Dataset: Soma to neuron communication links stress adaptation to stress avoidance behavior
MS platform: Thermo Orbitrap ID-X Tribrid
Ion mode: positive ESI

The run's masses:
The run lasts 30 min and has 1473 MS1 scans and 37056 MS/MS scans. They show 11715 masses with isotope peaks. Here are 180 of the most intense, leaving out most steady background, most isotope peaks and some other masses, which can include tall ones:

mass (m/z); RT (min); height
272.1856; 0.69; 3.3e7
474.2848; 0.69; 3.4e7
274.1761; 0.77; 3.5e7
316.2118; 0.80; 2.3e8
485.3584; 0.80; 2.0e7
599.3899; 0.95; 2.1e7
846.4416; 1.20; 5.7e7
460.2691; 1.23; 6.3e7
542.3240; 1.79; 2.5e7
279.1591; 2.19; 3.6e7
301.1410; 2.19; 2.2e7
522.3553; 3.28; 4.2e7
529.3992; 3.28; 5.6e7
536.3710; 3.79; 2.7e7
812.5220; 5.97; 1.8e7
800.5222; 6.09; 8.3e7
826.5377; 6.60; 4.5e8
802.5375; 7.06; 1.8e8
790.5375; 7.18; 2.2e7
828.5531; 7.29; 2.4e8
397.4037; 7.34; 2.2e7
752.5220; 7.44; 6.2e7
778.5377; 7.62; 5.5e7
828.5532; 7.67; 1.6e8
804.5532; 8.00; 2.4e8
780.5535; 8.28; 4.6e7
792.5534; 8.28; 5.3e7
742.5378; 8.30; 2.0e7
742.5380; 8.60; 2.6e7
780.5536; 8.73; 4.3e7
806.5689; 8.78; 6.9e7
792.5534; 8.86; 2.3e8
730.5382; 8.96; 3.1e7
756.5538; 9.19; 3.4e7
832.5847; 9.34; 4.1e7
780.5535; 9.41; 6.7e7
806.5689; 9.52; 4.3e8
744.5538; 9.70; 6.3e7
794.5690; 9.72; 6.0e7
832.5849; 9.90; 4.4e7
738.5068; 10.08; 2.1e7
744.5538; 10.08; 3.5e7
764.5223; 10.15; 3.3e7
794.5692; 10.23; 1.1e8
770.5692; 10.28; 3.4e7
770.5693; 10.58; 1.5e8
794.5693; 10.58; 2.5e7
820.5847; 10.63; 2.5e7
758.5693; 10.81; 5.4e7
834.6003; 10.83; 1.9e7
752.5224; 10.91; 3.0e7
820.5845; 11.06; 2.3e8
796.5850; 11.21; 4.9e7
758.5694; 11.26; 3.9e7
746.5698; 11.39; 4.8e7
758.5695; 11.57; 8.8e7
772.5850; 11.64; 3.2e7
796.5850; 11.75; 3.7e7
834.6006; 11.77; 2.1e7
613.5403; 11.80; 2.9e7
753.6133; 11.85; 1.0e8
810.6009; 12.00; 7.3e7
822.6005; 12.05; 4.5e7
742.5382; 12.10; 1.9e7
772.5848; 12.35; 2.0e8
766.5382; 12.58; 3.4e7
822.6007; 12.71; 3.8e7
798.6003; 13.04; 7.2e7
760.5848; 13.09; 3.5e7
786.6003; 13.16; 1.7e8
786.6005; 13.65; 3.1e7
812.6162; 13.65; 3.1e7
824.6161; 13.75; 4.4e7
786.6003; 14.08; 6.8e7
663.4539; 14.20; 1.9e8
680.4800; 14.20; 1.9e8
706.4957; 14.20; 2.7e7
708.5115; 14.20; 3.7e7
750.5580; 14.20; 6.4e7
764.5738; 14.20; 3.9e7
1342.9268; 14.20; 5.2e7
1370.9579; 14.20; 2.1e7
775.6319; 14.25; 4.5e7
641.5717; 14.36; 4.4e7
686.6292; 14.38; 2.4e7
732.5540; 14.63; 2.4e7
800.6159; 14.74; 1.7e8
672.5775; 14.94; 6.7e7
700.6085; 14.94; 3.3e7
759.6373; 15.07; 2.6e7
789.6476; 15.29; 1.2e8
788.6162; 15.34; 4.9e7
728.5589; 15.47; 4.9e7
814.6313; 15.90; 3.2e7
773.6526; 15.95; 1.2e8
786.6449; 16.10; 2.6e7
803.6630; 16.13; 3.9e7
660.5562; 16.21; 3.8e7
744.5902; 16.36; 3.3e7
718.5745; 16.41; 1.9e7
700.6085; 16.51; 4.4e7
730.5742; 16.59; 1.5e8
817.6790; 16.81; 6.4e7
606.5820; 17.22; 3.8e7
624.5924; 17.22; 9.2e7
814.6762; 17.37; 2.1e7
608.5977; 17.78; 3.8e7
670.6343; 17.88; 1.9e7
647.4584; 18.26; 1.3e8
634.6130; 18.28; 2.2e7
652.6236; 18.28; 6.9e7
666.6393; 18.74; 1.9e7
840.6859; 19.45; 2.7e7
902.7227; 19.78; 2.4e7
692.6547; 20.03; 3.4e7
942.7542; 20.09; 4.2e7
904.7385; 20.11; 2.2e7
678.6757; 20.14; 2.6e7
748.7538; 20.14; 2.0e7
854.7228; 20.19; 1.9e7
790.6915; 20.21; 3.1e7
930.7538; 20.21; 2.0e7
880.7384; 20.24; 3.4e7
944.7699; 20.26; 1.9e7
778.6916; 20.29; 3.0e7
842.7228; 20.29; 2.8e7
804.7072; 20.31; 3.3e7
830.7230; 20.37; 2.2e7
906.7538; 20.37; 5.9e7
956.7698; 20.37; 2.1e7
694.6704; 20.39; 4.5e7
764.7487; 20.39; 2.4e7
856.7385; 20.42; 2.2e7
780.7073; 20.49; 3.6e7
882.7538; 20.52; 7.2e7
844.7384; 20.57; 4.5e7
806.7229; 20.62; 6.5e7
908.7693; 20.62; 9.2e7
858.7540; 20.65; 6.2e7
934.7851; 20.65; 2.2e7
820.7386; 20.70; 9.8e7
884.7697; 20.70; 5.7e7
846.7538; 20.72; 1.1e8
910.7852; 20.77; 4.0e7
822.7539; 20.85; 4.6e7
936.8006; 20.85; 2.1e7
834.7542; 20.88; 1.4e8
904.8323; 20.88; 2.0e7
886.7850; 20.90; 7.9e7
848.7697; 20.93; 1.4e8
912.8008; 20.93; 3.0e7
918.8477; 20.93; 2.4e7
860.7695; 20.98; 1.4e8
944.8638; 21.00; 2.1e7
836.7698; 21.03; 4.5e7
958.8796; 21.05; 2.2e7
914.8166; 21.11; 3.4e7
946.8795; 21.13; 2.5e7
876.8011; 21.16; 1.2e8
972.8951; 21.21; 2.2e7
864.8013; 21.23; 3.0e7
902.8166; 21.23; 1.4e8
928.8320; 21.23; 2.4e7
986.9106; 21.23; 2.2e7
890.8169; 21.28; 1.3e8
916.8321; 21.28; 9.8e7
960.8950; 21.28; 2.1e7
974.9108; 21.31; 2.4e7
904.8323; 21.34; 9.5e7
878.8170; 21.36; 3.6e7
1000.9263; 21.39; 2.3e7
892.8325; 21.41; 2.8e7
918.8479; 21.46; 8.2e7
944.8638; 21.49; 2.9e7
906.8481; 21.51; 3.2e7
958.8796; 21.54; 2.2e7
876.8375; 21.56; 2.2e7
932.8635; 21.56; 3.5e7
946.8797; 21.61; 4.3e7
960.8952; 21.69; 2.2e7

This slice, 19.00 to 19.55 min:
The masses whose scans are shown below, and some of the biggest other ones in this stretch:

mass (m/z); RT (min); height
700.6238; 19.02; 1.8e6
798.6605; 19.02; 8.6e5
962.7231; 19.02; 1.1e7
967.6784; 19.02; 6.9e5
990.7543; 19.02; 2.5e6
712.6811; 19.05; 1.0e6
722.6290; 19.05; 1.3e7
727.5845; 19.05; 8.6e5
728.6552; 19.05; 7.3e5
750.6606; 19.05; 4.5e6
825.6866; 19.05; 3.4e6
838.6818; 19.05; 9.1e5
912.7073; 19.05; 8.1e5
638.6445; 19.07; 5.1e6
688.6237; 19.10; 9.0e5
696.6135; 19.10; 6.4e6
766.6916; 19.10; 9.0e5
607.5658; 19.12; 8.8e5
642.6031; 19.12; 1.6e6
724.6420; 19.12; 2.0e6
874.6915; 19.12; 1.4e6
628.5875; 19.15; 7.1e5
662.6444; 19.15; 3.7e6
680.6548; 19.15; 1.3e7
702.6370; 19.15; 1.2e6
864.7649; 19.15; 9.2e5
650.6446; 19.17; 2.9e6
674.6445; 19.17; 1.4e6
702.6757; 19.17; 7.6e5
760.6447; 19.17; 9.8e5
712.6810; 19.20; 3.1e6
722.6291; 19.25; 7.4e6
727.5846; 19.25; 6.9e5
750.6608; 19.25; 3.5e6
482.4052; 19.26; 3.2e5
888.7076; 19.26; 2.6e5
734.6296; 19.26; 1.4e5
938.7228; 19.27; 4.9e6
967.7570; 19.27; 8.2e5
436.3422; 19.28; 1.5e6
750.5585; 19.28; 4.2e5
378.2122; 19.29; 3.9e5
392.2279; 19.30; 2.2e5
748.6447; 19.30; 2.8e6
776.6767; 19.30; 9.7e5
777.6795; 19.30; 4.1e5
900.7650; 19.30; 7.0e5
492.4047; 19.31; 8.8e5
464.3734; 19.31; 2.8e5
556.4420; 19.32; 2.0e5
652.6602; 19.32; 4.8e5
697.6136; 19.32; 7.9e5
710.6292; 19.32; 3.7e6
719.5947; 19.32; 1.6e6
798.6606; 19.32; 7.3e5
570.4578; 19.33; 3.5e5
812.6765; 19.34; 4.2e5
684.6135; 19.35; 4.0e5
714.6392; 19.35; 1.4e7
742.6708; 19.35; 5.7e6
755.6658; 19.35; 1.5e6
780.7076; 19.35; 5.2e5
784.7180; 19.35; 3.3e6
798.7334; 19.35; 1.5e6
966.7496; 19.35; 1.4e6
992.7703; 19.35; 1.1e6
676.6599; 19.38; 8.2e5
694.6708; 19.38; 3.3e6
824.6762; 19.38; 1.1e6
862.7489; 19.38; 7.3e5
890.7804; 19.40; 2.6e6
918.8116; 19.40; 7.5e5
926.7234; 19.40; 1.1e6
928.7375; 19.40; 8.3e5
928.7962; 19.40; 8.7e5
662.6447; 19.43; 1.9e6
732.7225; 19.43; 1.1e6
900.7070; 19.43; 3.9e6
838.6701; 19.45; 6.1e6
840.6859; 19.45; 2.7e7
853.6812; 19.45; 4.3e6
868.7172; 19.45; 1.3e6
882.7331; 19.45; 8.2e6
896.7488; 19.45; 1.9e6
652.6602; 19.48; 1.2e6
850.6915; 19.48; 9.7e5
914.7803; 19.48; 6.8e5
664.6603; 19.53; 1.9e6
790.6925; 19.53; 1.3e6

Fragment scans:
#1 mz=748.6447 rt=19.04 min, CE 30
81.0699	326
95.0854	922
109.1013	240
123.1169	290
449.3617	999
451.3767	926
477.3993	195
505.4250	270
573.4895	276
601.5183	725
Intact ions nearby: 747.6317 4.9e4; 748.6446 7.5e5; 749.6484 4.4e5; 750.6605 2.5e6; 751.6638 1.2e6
triacylglycerol; TG 43:3; C46H82O6; [M+NH4]+. Sum composition; the individual chains are not resolved.
Peaks: 601.5183 C39H69O4+ (loss of C7H17NO2) | 505.4250 C32H57O4+ | 451.3767 C28H51O4+ | 449.3617 C28H49O4+ | 123.1169 C9H15+ | 109.1013 C8H13+ | 95.0854 C7H11+ | 81.0699 C6H9+

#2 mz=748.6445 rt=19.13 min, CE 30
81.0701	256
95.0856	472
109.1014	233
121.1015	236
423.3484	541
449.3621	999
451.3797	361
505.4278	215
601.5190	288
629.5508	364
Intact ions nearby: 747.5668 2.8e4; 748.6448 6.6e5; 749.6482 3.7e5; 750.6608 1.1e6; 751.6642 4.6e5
[M+NH4]+ of TG 43:3, C46H82O6 (rule-based lipid annotation).
Peaks: 629.5508 C41H73O4+ (loss of C5H13NO2) | 601.5190 C39H69O4+ (loss of C7H17NO2) | 449.3621 C28H49O4+ | 121.1015 C9H13+ | 109.1014 C8H13+ | 95.0856 C7H11+ | 81.0701 C6H9+

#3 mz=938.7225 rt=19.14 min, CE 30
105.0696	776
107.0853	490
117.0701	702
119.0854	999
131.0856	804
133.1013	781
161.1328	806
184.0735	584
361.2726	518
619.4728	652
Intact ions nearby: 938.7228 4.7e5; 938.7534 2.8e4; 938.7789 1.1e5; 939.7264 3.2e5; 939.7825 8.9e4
Level 3: C61H92O6 | [M+NH4]+ | TG 58:13 or isomer. Sum composition; the individual chains are not resolved. (triacylglycerol).
Peaks: 619.4728 C41H63O4+ | 161.1328 C12H17+ | 133.1013 C10H13+ | 131.0856 C10H11+ | 119.0854 C9H11+ | 117.0701 C9H9+ | 107.0853 C8H11+ | 105.0696 C8H9+

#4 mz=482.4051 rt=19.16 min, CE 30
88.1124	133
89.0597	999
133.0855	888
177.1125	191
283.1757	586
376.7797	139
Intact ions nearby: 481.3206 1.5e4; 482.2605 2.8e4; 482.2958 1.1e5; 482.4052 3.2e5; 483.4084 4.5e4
C25H56NO7+; most likely C25H52O7 as [M+NH4]+. No structure assigned. Class: Organooxygen compounds.
Peaks: 283.1757 C12H27O7+ (loss of C13H29N)
Chance of each structure for C25H52O7 [M+NH4]+: CCCCCCCCCCCCCOCCOCCOCCOCCOCCOCCO, p=28% | CCCCCCCCCCCC(C)OCCOCCOCCOCCOCCOCCO (in silico), p=6% | none of these, p=66%

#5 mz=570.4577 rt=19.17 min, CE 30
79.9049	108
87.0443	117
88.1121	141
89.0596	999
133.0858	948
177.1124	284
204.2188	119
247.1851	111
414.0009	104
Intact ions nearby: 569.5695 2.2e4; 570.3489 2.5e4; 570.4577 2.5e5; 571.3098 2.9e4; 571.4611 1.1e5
C29H64NO9+; most likely C29H60O9 as [M+NH4]+. No structure assigned. Class: Organooxygen compounds.
Peaks: 177.1124 C8H17O4+ | 133.0858 C6H13O3+ | 89.0596 C4H9O2+ | 87.0443 C4H7O2+
Chance of each structure for C29H60O9 [M+NH4]+: CCCCCCCCCCCC(C)OCCOCCOCCOCCOCCOCCOCCOCCO, p=26% | CCCCCCCCCCCCCOCCOCCOCCOCCOCCOCCOCCOCCO, p=14% | CCCCCCCCCCC(CC)OCCOCCOCCOCCOCCOCCOCCOCCO (in silico), p=4% | CCCCCCC(CCCCCC)OCCOCCOCCOCCOCCOCCOCCOCCO (in silico), p=3% | none of these, p=53%

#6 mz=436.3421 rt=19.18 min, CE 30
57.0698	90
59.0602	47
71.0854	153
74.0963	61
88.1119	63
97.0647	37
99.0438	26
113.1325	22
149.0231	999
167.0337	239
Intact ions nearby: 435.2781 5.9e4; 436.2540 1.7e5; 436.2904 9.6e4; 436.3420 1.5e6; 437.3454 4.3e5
C26H46NO4+; most likely C26H42O4 as [M+NH4]+. No structure assigned. Class: Benzene and substituted derivatives.
Peaks: 167.0337 C8H7O4+ | 149.0231 C8H5O3+ | 71.0854 C5H11+ | 57.0698 C4H9+

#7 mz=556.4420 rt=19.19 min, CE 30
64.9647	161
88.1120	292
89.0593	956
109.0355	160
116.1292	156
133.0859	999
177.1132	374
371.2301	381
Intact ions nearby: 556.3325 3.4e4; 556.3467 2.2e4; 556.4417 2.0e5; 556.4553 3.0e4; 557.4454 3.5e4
Composition C28H62NO9+; not identified further. Class: Organooxygen compounds.
Peaks: 133.0859 C6H13O3+ | 89.0593 C4H9O2+

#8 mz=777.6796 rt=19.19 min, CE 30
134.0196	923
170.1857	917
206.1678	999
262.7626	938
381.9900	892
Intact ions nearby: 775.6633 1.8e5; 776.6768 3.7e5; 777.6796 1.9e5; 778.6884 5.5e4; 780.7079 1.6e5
Tentative composition C48H90NO6+. What was isolated is the M+1 isotope of that ion.

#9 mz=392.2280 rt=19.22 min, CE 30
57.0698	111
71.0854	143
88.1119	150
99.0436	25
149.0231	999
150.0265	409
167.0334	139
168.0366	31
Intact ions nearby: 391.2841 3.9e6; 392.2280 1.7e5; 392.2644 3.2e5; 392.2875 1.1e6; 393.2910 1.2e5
Tentative composition C18H34NO8+. This ion alone may not settle the call. The spectrum may be mixed.
Peaks: 167.0334 C8H7O4+ | 149.0231 C8H5O3+ | 88.1119 C5H14N+ | 71.0854 C5H11+ | 57.0698 C4H9+

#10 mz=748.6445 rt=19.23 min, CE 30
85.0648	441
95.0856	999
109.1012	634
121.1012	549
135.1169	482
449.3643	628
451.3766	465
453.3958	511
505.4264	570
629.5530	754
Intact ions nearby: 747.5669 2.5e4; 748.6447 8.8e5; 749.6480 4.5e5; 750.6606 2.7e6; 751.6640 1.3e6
Composition C46H86NO6+; not identified further. Class: Glycerolipids.
Peaks: 629.5530 C44H71NO+• | 451.3766 C28H51O4+ | 135.1169 C10H15+ | 121.1012 C9H13+ | 109.1012 C8H13+ | 95.0856 C7H11+ | 85.0648 C5H9O+

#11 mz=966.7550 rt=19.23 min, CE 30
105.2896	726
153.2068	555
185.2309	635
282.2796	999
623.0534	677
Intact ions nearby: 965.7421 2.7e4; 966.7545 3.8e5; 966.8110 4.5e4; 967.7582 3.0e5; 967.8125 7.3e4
Composition C63H100NO6+; not identified further. This scan alone may not settle the call. Some main peaks are unassigned, so the spectrum may be mixed.

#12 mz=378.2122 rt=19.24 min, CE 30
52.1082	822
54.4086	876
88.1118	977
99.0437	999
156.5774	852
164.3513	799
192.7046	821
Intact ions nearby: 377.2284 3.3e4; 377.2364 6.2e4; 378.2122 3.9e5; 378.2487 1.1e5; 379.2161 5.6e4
Tentative composition C17H32NO8+. This scan alone may not settle the call. Some main peaks are unassigned, so the spectrum may be mixed.

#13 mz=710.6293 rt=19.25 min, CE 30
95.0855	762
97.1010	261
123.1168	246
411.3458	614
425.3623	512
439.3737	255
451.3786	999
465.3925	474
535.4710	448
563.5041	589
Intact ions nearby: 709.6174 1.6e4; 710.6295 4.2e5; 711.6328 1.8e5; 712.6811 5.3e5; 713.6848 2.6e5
Composition C43H84NO6+; not identified further. Class: Glycerolipids.
Peaks: 563.5041 C36H67O4+ (loss of C7H17NO2) | 535.4710 C34H63O4+ (loss of C9H21NO2) | 465.3925 C29H53O4+ | 451.3786 C28H51O4+ | 425.3623 C26H49O4+ | 411.3458 C25H47O4+ | 123.1168 C9H15+ | 97.1010 C7H13+ | 95.0855 C7H11+

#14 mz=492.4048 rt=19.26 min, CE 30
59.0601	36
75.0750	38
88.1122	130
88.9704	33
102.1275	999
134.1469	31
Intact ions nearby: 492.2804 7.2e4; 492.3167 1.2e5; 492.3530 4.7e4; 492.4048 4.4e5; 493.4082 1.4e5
Tentative composition C30H54NO4+.
Peaks: 102.1275 C6H16N+ | 88.1122 C5H14N+

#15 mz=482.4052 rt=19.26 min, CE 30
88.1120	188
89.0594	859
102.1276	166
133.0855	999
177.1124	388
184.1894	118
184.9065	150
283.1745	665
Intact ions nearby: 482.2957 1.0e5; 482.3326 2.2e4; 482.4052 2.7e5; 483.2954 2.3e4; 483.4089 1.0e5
C25H56NO7+; most likely C25H52O7 as [M+NH4]+. No structure assigned. Class: Organooxygen compounds.
Peaks: 283.1745 C12H27O7+ (loss of C13H29N)
Chance of each structure for C25H52O7 [M+NH4]+: CCCCCCCCCCCCCOCCOCCOCCOCCOCCOCCO, p=28% | CCCCCCCCCCCC(C)OCCOCCOCCOCCOCCOCCO (in silico), p=6% | none of these, p=66%

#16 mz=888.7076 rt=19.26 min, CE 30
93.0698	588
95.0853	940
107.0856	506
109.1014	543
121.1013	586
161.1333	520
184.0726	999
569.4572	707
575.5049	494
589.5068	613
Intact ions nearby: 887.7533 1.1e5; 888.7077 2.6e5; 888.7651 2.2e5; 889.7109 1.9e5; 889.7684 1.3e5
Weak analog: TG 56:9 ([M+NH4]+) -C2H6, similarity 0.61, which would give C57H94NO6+. Low-mass fragments fit 121.1013 C9H13+, 109.1014 C8H13+, 107.0856 C8H11+, 95.0853 C7H11+, 93.0698 C7H9+.

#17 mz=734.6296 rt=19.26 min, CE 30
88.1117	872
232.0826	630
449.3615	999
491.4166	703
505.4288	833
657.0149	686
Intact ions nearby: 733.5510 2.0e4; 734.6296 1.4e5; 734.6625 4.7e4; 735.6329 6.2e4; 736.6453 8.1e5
Tentative composition C45H84NO6+.
Peaks: 449.3615 C28H49O4+

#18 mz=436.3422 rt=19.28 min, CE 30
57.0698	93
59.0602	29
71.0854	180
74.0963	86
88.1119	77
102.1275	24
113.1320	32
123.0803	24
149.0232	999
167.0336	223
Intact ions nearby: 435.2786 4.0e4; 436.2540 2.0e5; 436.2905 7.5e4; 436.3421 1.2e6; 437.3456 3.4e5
C26H46NO4+; most likely C26H42O4 as [M+NH4]+. No structure assigned. Class: Benzene and substituted derivatives.
Peaks: 167.0336 C8H7O4+ | 149.0232 C8H5O3+ | 71.0854 C5H11+ | 57.0698 C4H9+

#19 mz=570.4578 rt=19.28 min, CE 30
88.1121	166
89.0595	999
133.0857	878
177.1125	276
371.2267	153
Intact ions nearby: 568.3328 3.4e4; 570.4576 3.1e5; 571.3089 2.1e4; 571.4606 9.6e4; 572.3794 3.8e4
C29H64NO9+; most likely C29H60O9 as [M+NH4]+. No structure assigned. Class: Organooxygen compounds.
Peaks: 371.2267 C16H35O9+ (loss of C13H29N) | 177.1125 C8H17O4+ | 133.0857 C6H13O3+ | 89.0595 C4H9O2+
Chance of each structure for C29H60O9 [M+NH4]+: CCCCCCCCCCCC(C)OCCOCCOCCOCCOCCOCCOCCOCCO, p=26% | CCCCCCCCCCCCCOCCOCCOCCOCCOCCOCCOCCOCCO, p=14% | CCCCCCCCCCC(CC)OCCOCCOCCOCCOCCOCCOCCOCCO (in silico), p=4% | CCCCCCC(CCCCCC)OCCOCCOCCOCCOCCOCCOCCOCCO (in silico), p=3% | none of these, p=53%

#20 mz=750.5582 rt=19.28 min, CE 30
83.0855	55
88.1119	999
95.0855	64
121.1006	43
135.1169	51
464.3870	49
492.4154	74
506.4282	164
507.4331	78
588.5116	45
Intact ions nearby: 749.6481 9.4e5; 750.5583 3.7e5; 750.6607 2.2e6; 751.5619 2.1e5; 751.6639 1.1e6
Low-mass fragments fit 135.1169 C10H15+, 95.0855 C7H11+, 88.1119 C5H14N+, 83.0855 C6H11+. The spectrum may be mixed.

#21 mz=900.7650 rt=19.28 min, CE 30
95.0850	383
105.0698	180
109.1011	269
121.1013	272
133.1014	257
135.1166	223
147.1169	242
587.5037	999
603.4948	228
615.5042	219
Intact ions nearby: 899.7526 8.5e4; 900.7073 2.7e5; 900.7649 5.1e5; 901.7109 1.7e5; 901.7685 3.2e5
Composition C56H102NO7+; not identified further. Class: Glycerolipids.
Peaks: 587.5037 C38H67O4+ | 147.1169 C11H15+ | 135.1166 C10H15+ | 133.1014 C10H13+ | 121.1013 C9H13+ | 109.1011 C8H13+ | 105.0698 C8H9+ | 95.0850 C7H11+

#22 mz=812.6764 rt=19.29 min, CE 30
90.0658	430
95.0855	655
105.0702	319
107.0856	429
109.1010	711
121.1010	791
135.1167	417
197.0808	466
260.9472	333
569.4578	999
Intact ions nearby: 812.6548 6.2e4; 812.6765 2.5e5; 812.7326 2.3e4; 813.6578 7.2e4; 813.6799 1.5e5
Tentative composition C51H90NO6+. Class: Glycerolipids.
Peaks: 197.0808 C10H13O4+ | 135.1167 C10H15+ | 121.1010 C9H13+ | 109.1010 C8H13+ | 107.0856 C8H11+ | 105.0702 C8H9+ | 95.0855 C7H11+

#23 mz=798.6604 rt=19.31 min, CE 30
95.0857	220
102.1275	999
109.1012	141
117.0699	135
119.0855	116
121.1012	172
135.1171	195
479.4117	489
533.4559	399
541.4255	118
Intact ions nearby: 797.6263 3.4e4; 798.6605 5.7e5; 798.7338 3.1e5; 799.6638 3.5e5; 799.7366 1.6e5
Tentative composition C50H88NO6+. Class: Glycerolipids.
Peaks: 541.4255 C35H57O4+ | 533.4559 C34H61O4+ | 479.4117 C33H53NO+• | 135.1171 C10H15+ | 121.1012 C9H13+ | 119.0855 C9H11+ | 117.0699 C9H9+ | 109.1012 C8H13+ | 95.0857 C7H11+

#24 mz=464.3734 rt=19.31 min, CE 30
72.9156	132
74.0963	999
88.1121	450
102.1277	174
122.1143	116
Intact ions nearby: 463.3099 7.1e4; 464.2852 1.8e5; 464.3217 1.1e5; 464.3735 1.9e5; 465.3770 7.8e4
Composition C28H50NO4+; not identified further.
Peaks: 102.1277 C6H16N+ | 88.1121 C5H14N+ | 74.0963 C4H12N+

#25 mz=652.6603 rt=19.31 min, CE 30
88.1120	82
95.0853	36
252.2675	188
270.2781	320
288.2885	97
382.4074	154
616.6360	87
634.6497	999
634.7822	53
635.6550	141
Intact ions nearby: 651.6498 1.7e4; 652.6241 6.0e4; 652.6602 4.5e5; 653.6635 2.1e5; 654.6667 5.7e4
C42H86NO3+; most likely C42H85NO3 as [M+H]+. No structure assigned. Class: Sphingolipids.
Peaks: 634.6497 C42H84NO2+ (loss of H2O) | 288.2885 C17H38NO2+ | 270.2781 C17H36NO+ | 252.2675 C17H34N+ | 88.1120 C5H14N+

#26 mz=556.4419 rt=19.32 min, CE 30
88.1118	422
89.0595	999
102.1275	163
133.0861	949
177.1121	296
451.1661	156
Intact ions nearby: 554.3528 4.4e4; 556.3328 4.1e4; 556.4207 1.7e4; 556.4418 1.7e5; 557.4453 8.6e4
Composition C28H62NO9+; not identified further. Class: Organooxygen compounds.
Peaks: 177.1121 C8H17O4+ | 133.0861 C6H13O3+ | 89.0595 C4H9O2+

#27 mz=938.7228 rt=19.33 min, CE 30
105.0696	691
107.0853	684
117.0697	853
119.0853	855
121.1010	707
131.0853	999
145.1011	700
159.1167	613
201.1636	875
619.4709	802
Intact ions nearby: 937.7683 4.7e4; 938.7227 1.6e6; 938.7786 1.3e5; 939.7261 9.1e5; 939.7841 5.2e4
Level 3: TG 58:13 | C61H92O6 | [M+NH4]+. Only the total of carbons and double bonds is known.
Peaks: 619.4709 C41H63O4+ | 201.1636 C15H21+ | 159.1167 C12H15+ | 145.1011 C11H13+ | 131.0853 C10H11+ | 121.1010 C9H13+ | 119.0853 C9H11+ | 117.0697 C9H9+ | 107.0853 C8H11+ | 105.0696 C8H9+

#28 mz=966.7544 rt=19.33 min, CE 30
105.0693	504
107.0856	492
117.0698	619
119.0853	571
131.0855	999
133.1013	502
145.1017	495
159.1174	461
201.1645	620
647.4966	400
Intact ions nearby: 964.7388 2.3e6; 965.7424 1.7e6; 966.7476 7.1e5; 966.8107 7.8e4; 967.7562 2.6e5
Composition C63H100NO6+; not identified further. Class: Glycerolipids.
Peaks: 159.1174 C12H15+ | 145.1017 C11H13+ | 133.1013 C10H13+ | 131.0855 C10H11+ | 119.0853 C9H11+ | 117.0698 C9H9+ | 107.0856 C8H11+ | 105.0693 C8H9+

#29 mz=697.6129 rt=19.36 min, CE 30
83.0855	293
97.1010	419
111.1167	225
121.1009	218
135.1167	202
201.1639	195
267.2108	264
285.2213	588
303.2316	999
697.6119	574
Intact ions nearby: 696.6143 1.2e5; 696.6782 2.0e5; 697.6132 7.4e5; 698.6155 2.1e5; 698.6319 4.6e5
Tentative composition C46H81O4+. This ion alone may not settle the call.
Peaks: 697.6119 C46H81O4+ precursor | 303.2316 C20H31O2+ | 285.2213 C20H29O+ | 267.2108 C20H27+ | 201.1639 C15H21+ | 135.1167 C10H15+ | 121.1009 C9H13+ | 111.1167 C8H15+ | 97.1010 C7H13+ | 83.0855 C6H11+

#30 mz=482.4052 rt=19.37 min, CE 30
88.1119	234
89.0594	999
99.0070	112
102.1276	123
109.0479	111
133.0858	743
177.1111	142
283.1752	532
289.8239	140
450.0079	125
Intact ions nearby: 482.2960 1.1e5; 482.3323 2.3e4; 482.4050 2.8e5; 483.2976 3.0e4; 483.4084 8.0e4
Composition C25H56NO7+; not identified further. Class: Organooxygen compounds.
Peaks: 283.1752 C12H27O7+ (loss of C13H29N) | 99.0070 C4H3O3+

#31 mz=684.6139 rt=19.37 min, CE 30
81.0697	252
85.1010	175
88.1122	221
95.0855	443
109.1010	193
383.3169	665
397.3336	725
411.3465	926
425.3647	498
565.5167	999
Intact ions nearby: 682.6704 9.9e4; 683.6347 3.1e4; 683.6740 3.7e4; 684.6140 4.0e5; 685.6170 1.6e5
Composition C41H82NO6+; not identified further. Class: Glycerolipids.
Peaks: 565.5167 C36H69O4+ (loss of C5H13NO2) | 411.3465 C25H47O4+ | 109.1010 C8H13+ | 95.0855 C7H11+ | 85.1010 C6H13+ | 81.0697 C6H9+

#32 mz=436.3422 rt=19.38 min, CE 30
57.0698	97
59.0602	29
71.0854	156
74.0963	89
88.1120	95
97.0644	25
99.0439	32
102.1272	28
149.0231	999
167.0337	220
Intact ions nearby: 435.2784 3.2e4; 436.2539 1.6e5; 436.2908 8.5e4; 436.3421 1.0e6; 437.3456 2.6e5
C26H46NO4+; most likely C26H42O4 as [M+NH4]+. No structure assigned. Class: Benzene and substituted derivatives.
Peaks: 167.0337 C8H7O4+ | 149.0231 C8H5O3+ | 71.0854 C5H11+ | 57.0698 C4H9+

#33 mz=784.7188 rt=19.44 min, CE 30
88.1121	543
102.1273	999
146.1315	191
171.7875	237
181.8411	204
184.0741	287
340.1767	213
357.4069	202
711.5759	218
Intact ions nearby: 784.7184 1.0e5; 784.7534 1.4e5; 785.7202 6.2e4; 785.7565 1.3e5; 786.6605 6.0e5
Tentative composition C51H94NO4+. This scan alone may not settle the call. The spectrum may be mixed.

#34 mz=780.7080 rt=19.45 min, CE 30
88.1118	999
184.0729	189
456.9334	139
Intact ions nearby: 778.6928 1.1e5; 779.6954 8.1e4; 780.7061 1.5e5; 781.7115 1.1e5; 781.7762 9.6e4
Tentative composition C48H94NO6+. This scan alone may not settle the call.

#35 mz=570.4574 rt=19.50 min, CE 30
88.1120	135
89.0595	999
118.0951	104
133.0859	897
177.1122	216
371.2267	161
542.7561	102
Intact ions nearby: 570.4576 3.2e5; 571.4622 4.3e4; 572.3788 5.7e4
C29H64NO9+; most likely C29H60O9 as [M+NH4]+. No structure assigned. Class: Organooxygen compounds.
Peaks: 371.2267 C16H35O9+ (loss of C13H29N) | 177.1122 C8H17O4+ | 133.0859 C6H13O3+ | 89.0595 C4H9O2+
Chance of each structure for C29H60O9 [M+NH4]+: CCCCCCCCCCCC(C)OCCOCCOCCOCCOCCOCCOCCOCCO, p=26% | CCCCCCCCCCCCCOCCOCCOCCOCCOCCOCCOCCOCCO, p=14% | CCCCCCCCCCC(CC)OCCOCCOCCOCCOCCOCCOCCOCCO (in silico), p=4% | CCCCCCC(CCCCCC)OCCOCCOCCOCCOCCOCCOCCOCCO (in silico), p=3% | none of these, p=53%

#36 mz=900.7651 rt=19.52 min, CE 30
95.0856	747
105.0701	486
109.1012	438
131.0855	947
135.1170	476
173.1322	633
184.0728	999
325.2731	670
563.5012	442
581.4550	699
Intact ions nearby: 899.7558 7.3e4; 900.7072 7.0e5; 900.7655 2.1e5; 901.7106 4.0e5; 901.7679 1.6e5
Low-mass fragments fit 173.1322 C13H17+, 135.1170 C10H15+, 131.0855 C10H11+, 109.1012 C8H13+, 105.0701 C8H9+, 95.0856 C7H11+. The spectrum may be mixed.

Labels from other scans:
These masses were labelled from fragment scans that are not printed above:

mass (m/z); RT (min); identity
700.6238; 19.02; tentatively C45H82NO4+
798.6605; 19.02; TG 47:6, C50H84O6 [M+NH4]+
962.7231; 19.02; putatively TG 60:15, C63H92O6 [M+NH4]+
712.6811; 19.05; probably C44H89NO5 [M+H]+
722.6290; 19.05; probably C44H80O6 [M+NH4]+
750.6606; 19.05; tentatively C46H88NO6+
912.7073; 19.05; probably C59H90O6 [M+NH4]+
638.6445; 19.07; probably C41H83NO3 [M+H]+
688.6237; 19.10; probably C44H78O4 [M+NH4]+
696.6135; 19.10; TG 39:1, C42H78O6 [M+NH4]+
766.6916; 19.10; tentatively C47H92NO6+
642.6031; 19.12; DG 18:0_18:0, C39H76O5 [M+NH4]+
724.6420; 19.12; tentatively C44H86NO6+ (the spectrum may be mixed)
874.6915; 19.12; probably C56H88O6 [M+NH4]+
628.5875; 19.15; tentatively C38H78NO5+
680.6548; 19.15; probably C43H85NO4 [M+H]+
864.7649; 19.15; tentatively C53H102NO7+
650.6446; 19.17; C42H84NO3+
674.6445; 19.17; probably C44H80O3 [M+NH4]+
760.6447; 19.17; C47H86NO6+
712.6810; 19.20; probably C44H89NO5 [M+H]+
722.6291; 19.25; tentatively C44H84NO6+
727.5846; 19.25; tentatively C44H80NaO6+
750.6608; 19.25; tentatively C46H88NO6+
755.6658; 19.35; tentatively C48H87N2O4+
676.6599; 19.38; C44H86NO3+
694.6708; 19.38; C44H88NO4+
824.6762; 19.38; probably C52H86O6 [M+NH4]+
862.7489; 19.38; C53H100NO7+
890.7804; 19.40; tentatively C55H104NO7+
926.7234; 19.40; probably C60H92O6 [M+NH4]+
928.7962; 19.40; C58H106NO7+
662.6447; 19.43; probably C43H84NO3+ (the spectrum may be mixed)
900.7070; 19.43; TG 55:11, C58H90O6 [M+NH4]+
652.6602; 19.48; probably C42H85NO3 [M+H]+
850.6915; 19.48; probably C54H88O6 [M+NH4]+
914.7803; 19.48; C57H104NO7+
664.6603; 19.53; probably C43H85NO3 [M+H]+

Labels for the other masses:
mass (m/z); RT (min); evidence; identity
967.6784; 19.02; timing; probably [M+Na]+ of the molecule that gives 962.7231 (putatively TG 60:15)
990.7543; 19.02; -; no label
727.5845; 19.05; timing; probably [M+Na]+ of the molecule that gives 722.6290 (C44H80O6)
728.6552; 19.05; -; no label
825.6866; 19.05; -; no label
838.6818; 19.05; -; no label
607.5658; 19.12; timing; probably [M+H-H2O]+ of the molecule that gives 642.6031 (DG 18:0_18:0)
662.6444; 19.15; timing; probably [M+H-H2O]+ of the molecule that gives 680.6548 (C43H85NO4)
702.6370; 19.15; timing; probably [M+Na]+ of the molecule that gives 680.6548 (C43H85NO4)
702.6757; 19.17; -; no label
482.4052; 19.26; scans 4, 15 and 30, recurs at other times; probably C25H52O7 [M+NH4]+ (perhaps background, or a peak's tail)
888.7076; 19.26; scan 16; no label
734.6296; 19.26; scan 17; tentatively C45H84NO6+
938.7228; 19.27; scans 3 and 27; TG 58:13, C61H92O6 [M+NH4]+
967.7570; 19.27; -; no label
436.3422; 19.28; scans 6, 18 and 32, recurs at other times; probably C26H42O4 [M+NH4]+ (perhaps background, or a peak's tail)
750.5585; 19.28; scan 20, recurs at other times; no label (perhaps background, or a peak's tail)
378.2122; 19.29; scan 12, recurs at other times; tentatively C17H32NO8+ (the spectrum may be mixed) (perhaps background, or a peak's tail)
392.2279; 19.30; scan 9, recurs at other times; tentatively C18H34NO8+ (the spectrum may be mixed) (perhaps background, or a peak's tail)
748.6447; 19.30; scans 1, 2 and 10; TG 43:3, C46H82O6 [M+NH4]+
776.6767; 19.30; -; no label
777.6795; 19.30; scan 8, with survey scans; probably an isotope peak of 776.6767
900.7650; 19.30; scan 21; C56H102NO7+
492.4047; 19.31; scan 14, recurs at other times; tentatively C30H54NO4+ (perhaps background, or a peak's tail)
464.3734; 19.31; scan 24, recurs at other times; C28H50NO4+ (perhaps background, or a peak's tail)
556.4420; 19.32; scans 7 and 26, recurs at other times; C28H62NO9+ (perhaps background, or a peak's tail)
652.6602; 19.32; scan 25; probably C42H85NO3 [M+H]+
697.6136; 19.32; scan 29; tentatively C46H81O4+, which with 719.5947 and 714.6392 fits [M+H]+ of C46H80O4
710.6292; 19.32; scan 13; C43H84NO6+
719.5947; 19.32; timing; probably [M+Na]+ of the molecule that gives 697.6136 (tentatively C46H80O4)
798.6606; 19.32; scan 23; tentatively C50H88NO6+
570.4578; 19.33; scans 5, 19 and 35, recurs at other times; probably C29H60O9 [M+NH4]+ (perhaps background, or a peak's tail)
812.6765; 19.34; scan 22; tentatively C51H90NO6+
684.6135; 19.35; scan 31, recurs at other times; C41H82NO6+ (perhaps background, or a peak's tail)
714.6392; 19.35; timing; probably [M+NH4]+ of the molecule that gives 697.6136 (tentatively C46H80O4)
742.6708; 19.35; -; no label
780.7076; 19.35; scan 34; tentatively C48H94NO6+
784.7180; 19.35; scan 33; tentatively C51H94NO4+ (the spectrum may be mixed)
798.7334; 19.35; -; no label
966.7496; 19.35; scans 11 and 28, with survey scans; probably an isotope peak of 964.7390, and not the ion that its scan alone suggests
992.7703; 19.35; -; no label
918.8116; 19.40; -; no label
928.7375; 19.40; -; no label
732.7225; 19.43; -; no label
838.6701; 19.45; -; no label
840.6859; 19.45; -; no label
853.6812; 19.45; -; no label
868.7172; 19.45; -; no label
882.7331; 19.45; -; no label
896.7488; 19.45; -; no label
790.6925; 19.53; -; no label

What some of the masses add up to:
- At 19.02 min, 2 masses probably come from one molecule, putatively TG 60:15 (C63H92O6): 962.7231 [M+NH4]+ and 967.6784 [M+Na]+.
- At 19.05 min, 2 masses probably come from one molecule, C44H80O6: 722.6290 [M+NH4]+ and 727.5845 [M+Na]+.
- At 19.12 min, 2 masses probably come from one molecule, DG 18:0_18:0 (C39H76O5): 642.6031 [M+NH4]+ and 607.5658 [M+H-H2O]+.
- At 19.15 min, 3 masses probably come from one molecule, C43H85NO4: 680.6548 [M+H]+, 702.6370 [M+Na]+ and 662.6444 [M+H-H2O]+.
- At 19.32 min, 3 masses probably come from one molecule, C46H80O4: 697.6136 [M+H]+, 719.5947 [M+Na]+ and 714.6392 [M+NH4]+.